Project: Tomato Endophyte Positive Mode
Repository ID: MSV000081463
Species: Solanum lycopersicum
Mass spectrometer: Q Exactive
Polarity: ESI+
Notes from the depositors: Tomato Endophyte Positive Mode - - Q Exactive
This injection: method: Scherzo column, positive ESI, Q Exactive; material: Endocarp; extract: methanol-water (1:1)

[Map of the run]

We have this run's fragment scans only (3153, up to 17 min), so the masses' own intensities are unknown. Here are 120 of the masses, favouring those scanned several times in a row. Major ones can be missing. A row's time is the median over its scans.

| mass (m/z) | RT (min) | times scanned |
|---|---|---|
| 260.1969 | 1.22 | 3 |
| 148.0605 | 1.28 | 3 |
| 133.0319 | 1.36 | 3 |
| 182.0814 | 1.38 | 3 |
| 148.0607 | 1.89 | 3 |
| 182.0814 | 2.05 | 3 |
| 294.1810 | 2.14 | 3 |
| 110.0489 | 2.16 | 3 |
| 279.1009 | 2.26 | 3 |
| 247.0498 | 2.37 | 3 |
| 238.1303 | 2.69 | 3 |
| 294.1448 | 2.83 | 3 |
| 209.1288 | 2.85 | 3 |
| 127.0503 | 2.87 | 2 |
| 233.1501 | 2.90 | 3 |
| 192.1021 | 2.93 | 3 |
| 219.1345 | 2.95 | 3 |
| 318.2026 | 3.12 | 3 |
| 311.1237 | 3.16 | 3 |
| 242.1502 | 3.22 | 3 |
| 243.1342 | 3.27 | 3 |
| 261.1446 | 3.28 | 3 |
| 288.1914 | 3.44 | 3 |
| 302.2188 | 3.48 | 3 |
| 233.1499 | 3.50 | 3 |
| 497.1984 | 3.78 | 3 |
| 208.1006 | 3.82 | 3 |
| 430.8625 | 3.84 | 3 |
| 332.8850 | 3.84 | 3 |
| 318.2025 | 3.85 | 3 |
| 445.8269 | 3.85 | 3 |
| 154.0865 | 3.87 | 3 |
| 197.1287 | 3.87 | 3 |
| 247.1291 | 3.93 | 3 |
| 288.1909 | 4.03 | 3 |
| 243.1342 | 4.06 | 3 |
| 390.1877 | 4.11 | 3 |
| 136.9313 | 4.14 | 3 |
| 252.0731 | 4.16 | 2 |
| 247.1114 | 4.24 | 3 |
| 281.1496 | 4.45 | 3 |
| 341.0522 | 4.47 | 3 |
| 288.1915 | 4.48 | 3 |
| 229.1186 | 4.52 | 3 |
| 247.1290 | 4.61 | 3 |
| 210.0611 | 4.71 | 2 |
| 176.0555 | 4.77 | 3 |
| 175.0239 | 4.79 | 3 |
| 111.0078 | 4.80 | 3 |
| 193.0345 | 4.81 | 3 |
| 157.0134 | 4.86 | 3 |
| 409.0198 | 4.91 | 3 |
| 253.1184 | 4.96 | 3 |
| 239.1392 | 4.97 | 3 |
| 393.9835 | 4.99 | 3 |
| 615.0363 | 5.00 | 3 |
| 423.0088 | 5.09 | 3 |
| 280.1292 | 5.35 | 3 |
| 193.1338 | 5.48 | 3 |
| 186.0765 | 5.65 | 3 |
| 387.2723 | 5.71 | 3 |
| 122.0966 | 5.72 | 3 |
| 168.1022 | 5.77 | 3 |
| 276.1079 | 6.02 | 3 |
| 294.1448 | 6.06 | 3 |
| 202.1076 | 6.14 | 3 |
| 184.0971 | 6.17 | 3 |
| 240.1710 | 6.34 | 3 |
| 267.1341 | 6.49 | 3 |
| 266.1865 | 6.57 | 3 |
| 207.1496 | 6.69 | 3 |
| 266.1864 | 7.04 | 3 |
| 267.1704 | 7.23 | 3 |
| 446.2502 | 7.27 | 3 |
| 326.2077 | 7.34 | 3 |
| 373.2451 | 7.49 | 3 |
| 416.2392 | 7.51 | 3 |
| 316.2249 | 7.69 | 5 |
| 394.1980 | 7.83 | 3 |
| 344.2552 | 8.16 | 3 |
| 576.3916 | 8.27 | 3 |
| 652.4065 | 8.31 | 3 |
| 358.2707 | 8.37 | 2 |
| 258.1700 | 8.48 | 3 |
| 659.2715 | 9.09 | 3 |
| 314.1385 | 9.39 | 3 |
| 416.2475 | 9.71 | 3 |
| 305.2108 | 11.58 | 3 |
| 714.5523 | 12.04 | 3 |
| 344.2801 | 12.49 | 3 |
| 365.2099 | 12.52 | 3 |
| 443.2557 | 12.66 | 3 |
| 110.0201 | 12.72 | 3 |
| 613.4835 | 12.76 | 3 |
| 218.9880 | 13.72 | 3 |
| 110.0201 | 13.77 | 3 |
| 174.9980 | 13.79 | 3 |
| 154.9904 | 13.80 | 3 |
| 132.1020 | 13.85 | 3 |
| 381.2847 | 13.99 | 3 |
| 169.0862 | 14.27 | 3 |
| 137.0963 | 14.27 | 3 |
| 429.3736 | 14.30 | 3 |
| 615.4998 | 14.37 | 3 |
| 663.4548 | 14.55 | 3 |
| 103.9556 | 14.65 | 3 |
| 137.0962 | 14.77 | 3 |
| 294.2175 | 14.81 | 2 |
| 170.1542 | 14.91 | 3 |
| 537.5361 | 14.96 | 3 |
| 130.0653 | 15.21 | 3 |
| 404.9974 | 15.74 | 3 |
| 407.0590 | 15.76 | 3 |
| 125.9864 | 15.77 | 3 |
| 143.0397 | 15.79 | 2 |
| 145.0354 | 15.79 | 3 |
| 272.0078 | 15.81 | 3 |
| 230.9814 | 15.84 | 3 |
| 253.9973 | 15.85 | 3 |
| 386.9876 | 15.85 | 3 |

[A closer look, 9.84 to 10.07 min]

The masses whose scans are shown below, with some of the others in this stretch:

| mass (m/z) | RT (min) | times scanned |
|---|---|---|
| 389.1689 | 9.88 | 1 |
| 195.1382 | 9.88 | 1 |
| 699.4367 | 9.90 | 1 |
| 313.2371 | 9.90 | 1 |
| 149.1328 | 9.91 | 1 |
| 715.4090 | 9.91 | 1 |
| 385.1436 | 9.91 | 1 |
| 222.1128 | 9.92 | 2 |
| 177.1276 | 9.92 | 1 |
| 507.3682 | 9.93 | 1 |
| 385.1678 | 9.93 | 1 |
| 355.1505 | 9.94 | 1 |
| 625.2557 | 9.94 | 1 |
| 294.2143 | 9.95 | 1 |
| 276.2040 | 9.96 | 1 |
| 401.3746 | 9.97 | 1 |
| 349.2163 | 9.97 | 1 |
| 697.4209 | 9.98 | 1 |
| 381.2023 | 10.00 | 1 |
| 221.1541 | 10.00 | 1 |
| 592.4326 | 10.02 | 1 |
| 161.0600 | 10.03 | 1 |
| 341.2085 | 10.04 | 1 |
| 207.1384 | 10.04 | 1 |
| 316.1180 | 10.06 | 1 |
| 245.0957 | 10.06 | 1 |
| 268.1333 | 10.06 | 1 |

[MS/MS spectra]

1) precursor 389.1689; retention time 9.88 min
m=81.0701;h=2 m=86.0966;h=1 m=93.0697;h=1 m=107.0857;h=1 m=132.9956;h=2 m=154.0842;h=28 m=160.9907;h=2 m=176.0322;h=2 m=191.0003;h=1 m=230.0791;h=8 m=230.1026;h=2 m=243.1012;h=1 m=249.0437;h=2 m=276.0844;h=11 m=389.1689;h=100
Ion C18H26N2NaO6+, likely [M+Na]+ of C18H26N2O6; structure open. Class: Carboxylic acids and derivatives.
Annotated peaks:
389.1689 C18H26N2NaO6+ (precursor)
276.0844 C12H15NNaO5+
243.1012 C15H15O3+
230.1026 C10H16NO5+
230.0791 C11H13NNaO3+
176.0322 C7H7NNaO3+
154.0842 C6H13NNaO2+
107.0857 C8H11+
93.0697 C7H9+
86.0966 C5H12N+
81.0701 C6H9+

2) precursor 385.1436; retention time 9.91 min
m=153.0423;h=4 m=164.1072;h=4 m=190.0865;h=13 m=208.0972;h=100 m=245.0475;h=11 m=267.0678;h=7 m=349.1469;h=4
Best ion formula, uncertain: C17H25N2O6S+.
Annotated peaks:
267.0678 C13H15O4S+
245.0475 C10H13O5S+
208.0972 C11H14NO3+
190.0865 C11H12NO2+
164.1072 C10H14NO+

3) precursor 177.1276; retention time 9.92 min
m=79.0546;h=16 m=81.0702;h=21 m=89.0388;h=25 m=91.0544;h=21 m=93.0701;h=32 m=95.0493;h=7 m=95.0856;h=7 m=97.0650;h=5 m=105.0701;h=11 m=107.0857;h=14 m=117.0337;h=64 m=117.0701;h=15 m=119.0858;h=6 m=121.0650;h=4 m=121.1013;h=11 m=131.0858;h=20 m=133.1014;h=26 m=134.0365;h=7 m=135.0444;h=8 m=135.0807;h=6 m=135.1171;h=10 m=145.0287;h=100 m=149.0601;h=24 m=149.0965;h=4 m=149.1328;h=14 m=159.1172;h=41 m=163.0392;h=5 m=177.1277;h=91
The ion is C12H17O+.
Annotated peaks:
177.1277 C12H17O+ (precursor)
159.1172 C12H15+ (loss of H2O)
149.1328 C11H17+ (loss of CO)
149.0965 C10H13O+ (loss of C2H4)
135.1171 C10H15+ (loss of C2H2O)
135.0807 C9H11O+ (loss of C3H6)
133.1014 C10H13+ (loss of C2H4O)
131.0858 C10H11+ (loss of C2H6O)
121.1013 C9H13+ (loss of C3H4O)
121.0650 C8H9O+ (loss of C4H8)
119.0858 C9H11+ (loss of C3H6O)
117.0701 C9H9+ (loss of C3H8O)
107.0857 C8H11+ (loss of C4H6O)
105.0701 C8H9+ (loss of C4H8O)
97.0650 C6H9O+ (loss of C6H8)
95.0856 C7H11+ (loss of C5H6O)
95.0493 C6H7O+ (loss of C6H10)
93.0701 C7H9+ (loss of C5H8O)
91.0544 C7H7+ (loss of C5H10O)
89.0388 C7H5+ (loss of C5H12O)
81.0702 C6H9+ (loss of C6H8O)
79.0546 C6H7+ (loss of C6H10O)

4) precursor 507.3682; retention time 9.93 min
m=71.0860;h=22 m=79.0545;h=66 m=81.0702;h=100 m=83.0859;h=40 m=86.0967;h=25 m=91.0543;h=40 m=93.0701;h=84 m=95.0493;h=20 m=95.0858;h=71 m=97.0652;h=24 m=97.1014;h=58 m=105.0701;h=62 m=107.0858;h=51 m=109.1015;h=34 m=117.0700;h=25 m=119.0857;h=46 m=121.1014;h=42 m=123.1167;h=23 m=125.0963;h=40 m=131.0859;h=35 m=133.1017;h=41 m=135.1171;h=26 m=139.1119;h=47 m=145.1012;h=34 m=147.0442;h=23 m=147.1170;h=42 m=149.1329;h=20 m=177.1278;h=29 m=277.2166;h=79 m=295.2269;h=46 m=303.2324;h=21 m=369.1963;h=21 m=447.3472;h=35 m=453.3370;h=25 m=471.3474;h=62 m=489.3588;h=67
The ion is best explained as C30H51O6+.
Annotated peaks:
489.3588 C30H49O5+ (loss of H2O)
471.3474 C30H47O4+ (loss of 2 H2O)
453.3370 C30H45O3+ (loss of 3 H2O)
447.3472 C28H47O4+ (loss of C2H4O2)
303.2324 C20H31O2+
295.2269 C18H31O3+
277.2166 C18H29O2+
177.1278 C12H17O+
149.1329 C11H17+
147.1170 C11H15+
147.0442 C9H7O2+
145.1012 C11H13+
139.1119 C9H15O+
135.1171 C10H15+
133.1017 C10H13+
131.0859 C10H11+
125.0963 C8H13O+
123.1167 C9H15+
121.1014 C9H13+
119.0857 C9H11+
117.0700 C9H9+
109.1015 C8H13+
107.0858 C8H11+
105.0701 C8H9+
97.1014 C7H13+
97.0652 C6H9O+
95.0858 C7H11+
95.0493 C6H7O+
93.0701 C7H9+
91.0543 C7H7+
83.0859 C6H11+
81.0702 C6H9+
79.0545 C6H7+
71.0860 C5H11+

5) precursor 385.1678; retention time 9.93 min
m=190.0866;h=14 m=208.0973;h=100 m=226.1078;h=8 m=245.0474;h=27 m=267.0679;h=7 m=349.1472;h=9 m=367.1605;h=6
Likely iron adduct ion: FeC18H33O5+. A better scan would help confirm this.

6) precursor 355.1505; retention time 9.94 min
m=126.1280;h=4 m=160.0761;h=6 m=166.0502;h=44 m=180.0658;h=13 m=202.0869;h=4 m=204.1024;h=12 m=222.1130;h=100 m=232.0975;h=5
Formula candidates: C16H23N2O7+ 0.60. If right, neutral C16H22N2O7, [M+H]+. Assuming C16H23N2O7+: peaks explained: 232.0975 C13H14NO3+, 222.1130 C12H16NO3+, 204.1024 C12H14NO2+, 202.0869 C12H12NO2+, 180.0658 C9H10NO3+, 166.0502 C8H8NO3+, 160.0761 C10H10NO+, 126.1280 C8H16N+.

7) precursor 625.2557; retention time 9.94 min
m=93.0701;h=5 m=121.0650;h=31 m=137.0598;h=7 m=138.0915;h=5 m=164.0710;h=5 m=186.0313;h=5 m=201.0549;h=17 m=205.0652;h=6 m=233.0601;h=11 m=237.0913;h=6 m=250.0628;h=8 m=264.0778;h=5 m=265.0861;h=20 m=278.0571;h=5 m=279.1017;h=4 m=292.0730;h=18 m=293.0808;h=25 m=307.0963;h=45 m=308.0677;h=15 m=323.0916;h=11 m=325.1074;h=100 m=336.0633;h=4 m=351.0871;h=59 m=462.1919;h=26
Tentatively Grossamide or its isomer, COc1cc(C2Oc3c(OC)cc(C=CC(=O)NCCc4ccc(O)cc4)cc3C2C(=O)NCCc2ccc(O)cc2)ccc1O (C36H36N2O8, [M+H]+).
Annotated peaks:
462.1919 C27H28NO6+
351.0871 C20H15O6+
325.1074 C19H17O5+
323.0916 C19H15O5+
308.0677 C18H12O5+•
307.0963 C19H15O4+
293.0808 C18H13O4+
292.0730 C18H12O4+•
279.1017 C18H15O3+
265.0861 C17H13O3+
237.0913 C16H13O2+
233.0601 C16H9O2+
205.0652 C15H9O+
201.0549 C12H9O3+
164.0710 C9H10NO2+
138.0915 C8H12NO+
137.0598 C8H9O2+
121.0650 C8H9O+
93.0701 C7H9+
Possible structures for C36H36N2O8 [M+H]+ (probability):
Grossamide or its isomer, COc1cc(C2Oc3c(OC)cc(C=CC(=O)NCCc4ccc(O)cc4)cc3C2C(=O)NCCc2ccc(O)cc2)ccc1O, p=54%
COc1cc(C=C(C(=O)NCCc2ccc(O)cc2)C(=Cc2ccc(O)c(OC)c2)C(=O)NCCc2ccc(O)cc2)ccc1O, p=3%
not listed, p=43%

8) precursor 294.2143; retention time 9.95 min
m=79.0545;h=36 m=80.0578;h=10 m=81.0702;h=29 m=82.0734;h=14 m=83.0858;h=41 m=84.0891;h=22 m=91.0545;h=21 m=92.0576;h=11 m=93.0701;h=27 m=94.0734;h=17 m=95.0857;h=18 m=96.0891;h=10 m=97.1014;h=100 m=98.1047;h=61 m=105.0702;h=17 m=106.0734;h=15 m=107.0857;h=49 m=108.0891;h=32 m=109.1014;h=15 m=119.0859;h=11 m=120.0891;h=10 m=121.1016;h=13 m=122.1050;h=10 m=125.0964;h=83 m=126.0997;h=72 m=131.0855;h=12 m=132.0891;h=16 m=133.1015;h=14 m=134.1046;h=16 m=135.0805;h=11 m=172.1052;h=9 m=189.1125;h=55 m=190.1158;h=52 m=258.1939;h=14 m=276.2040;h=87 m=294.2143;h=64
The ion is C18H29O3+. The selected precursor is its M+1 isotope peak.

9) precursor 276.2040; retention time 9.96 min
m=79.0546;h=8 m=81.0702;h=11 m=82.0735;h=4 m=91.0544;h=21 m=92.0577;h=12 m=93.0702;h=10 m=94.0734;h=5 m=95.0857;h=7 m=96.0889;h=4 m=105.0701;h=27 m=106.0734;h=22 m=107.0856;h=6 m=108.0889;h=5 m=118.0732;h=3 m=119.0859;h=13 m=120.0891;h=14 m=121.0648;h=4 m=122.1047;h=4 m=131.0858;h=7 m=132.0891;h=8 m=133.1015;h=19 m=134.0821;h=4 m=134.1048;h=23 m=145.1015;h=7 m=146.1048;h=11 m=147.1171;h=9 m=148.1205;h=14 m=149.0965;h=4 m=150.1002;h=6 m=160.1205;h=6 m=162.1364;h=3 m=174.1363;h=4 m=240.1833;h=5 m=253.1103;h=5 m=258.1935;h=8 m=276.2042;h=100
Best ion formula, uncertain: C18H27O2+. The selected precursor is its M+1 isotope peak.

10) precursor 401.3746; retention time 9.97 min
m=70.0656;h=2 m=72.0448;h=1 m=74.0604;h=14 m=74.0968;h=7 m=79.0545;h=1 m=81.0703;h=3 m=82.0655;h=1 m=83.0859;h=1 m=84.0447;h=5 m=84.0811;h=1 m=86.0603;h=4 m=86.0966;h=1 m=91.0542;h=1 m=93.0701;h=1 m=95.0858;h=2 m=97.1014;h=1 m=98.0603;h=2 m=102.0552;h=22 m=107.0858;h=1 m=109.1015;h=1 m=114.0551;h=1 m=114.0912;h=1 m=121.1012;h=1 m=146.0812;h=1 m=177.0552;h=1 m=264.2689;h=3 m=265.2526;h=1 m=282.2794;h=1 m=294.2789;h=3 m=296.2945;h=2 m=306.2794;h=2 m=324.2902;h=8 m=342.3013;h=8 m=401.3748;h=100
Best ion formula, uncertain: C23H49N2O3+.
Annotated peaks:
401.3748 C23H49N2O3+ (precursor)
342.3013 C20H40NO3+ (loss of C3H9N)
324.2902 C20H38NO2+
306.2794 C20H36NO+
296.2945 C19H38NO+
282.2794 C18H36NO+
146.0812 C6H12NO3+
121.1012 C9H13+
114.0912 C6H12NO+
114.0551 C5H8NO2+
109.1015 C8H13+
107.0858 C8H11+
102.0552 C4H8NO2+
98.0603 C5H8NO+
97.1014 C7H13+
95.0858 C7H11+
93.0701 C7H9+
91.0542 C7H7+
86.0966 C5H12N+
86.0603 C4H8NO+
84.0811 C5H10N+
84.0447 C4H6NO+
83.0859 C6H11+
82.0655 C5H8N+
81.0703 C6H9+
79.0545 C6H7+
74.0968 C4H12N+
74.0604 C3H8NO+
72.0448 C3H6NO+
70.0656 C4H8N+

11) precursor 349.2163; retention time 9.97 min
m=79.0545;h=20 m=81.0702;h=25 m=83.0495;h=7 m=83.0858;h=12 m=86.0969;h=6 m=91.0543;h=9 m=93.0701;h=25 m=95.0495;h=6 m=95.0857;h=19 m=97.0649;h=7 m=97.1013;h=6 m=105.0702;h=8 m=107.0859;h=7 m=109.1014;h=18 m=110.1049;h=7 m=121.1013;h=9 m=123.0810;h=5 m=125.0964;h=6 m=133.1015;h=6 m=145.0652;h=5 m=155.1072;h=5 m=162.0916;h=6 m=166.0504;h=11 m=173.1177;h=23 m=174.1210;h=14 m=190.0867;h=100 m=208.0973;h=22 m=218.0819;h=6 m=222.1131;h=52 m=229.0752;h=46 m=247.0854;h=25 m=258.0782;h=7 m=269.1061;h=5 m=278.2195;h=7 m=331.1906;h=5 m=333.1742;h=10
Low-mass fragments fit 173.1177 C9H17O3+, 155.1072 C9H15O2+, 133.1015 C10H13+, 125.0964 C8H13O+, 121.1013 C9H13+, 109.1014 C8H13+, 107.0859 C8H11+, 105.0702 C8H9+, 97.1013 C7H13+, 97.0649 C6H9O+, 95.0857 C7H11+, 95.0495 C6H7O+, 93.0701 C7H9+, 91.0543 C7H7+, 86.0969 C5H12N+, 83.0858 C6H11+, 83.0495 C5H7O+, 81.0702 C6H9+, 79.0545 C6H7+.

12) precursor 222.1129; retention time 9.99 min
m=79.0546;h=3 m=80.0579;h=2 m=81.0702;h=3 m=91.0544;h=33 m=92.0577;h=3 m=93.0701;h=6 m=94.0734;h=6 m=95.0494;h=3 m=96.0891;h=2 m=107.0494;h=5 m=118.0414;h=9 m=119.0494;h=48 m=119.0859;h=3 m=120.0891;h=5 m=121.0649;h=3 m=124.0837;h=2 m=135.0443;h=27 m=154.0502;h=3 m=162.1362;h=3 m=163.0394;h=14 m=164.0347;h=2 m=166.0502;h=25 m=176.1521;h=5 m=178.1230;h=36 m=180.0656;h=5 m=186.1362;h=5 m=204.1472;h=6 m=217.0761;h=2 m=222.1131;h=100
Ion C12H16NO3+, likely [M+H]+ of C12H15NO3; structure open.
Annotated peaks:
222.1131 C12H16NO3+ (precursor)
180.0656 C9H10NO3+ (loss of C3H6)
178.1230 C11H16NO+ (loss of CO2)
166.0502 C8H8NO3+ (loss of C4H8)
164.0347 C8H6NO3+ (loss of C4H10)
163.0394 C9H7O3+ (loss of C3H9N)
154.0502 C7H8NO3+ (loss of C5H8)
135.0443 C8H7O2+ (loss of C4H9NO)
121.0649 C8H9O+
119.0859 C9H11+
119.0494 C8H7O+
118.0414 C8H6O+•
107.0494 C7H7O+
95.0494 C6H7O+
93.0701 C7H9+
91.0544 C7H7+
81.0702 C6H9+
79.0546 C6H7+

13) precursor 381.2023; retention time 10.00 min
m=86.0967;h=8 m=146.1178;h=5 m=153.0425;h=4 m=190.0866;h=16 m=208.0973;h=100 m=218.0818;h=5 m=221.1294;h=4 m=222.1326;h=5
Best ion formula, uncertain: C19H29N2O6+.
Annotated peaks:
221.1294 C12H17N2O2+
218.0818 C12H12NO3+
208.0973 C11H14NO3+
190.0866 C11H12NO2+
146.1178 C7H16NO2+
86.0967 C5H12N+

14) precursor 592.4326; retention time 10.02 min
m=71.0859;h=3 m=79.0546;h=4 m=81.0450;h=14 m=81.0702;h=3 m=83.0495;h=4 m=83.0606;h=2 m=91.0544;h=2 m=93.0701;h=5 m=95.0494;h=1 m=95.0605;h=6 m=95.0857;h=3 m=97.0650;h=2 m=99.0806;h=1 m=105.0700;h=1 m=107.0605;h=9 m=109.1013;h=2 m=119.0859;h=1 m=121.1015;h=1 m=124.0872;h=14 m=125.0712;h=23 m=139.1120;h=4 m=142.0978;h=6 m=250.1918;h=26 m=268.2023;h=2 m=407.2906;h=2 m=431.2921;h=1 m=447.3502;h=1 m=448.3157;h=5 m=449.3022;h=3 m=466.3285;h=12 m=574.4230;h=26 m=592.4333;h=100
Ion C33H58N3O6+, likely [M+H]+ of C33H57N3O6; structure open. Class: Fatty Acyls.
Annotated peaks:
592.4333 C33H58N3O6+ (precursor)
574.4230 C33H56N3O5+ (loss of H2O)
466.3285 C25H44N3O5+
449.3022 C25H41N2O5+
448.3157 C25H42N3O4+
431.2921 C25H39N2O4+
407.2906 C23H39N2O4+
268.2023 C14H26N3O2+
250.1918 C14H24N3O+
142.0978 C6H12N3O+
139.1120 C9H15O+
125.0712 C6H9N2O+
124.0872 C6H10N3+
121.1015 C9H13+
119.0859 C9H11+
109.1013 C8H13+
107.0605 C6H7N2+
105.0700 C8H9+
99.0806 C6H11O+
95.0857 C7H11+
95.0605 C5H7N2+
95.0494 C6H7O+
93.0701 C7H9+
91.0544 C7H7+
83.0606 C4H7N2+
81.0702 C6H9+
81.0450 C4H5N2+
79.0546 C6H7+
71.0859 C5H11+

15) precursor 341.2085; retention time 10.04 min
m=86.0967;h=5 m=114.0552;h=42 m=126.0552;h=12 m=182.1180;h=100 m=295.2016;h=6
Ion C17H29N2O5+, likely [M+H]+ of C17H28N2O5; structure open. Class: Carboxylic acids and derivatives.
Annotated peaks:
295.2016 C16H27N2O3+ (loss of CH2O2)
182.1180 C10H16NO2+
126.0552 C6H8NO2+
114.0552 C5H8NO2+
86.0967 C5H12N+

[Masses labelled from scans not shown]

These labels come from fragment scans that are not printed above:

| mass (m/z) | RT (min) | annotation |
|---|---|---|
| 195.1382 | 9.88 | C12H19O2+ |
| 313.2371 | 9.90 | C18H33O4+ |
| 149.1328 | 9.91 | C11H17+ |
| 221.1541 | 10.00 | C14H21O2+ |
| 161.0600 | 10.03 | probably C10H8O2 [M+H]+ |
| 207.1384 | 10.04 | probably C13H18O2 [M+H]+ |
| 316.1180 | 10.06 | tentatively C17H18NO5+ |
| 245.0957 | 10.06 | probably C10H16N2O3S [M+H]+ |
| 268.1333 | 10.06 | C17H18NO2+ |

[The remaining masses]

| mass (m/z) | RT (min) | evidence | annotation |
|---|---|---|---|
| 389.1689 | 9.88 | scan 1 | probably C18H26N2O6 [M+Na]+ |
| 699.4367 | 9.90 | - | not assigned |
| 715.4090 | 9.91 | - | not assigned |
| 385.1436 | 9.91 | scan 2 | tentatively C17H25N2O6S+ |
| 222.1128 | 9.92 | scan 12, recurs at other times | probably C12H15NO3 [M+H]+ (perhaps background, or a peak's tail) |
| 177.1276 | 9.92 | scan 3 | C12H17O+ |
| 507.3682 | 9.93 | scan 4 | C30H51O6+ |
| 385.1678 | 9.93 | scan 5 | probably an iron adduct ion |
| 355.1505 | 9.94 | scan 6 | not assigned |
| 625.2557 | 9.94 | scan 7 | tentatively Grossamide or its isomer, C36H36N2O8 [M+H]+ |
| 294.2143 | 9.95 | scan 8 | perhaps an isotope peak of C18H29O3+ |
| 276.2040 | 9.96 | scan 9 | perhaps an isotope peak of C18H27O2+ |
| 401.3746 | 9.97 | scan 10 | tentatively C23H49N2O3+ |
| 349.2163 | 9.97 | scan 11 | not assigned |
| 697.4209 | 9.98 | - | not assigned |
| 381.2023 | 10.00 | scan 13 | tentatively C19H29N2O6+ |
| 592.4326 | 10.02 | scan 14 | probably C33H57N3O6 [M+H]+ |
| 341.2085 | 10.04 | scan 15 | probably C17H28N2O5 [M+H]+ |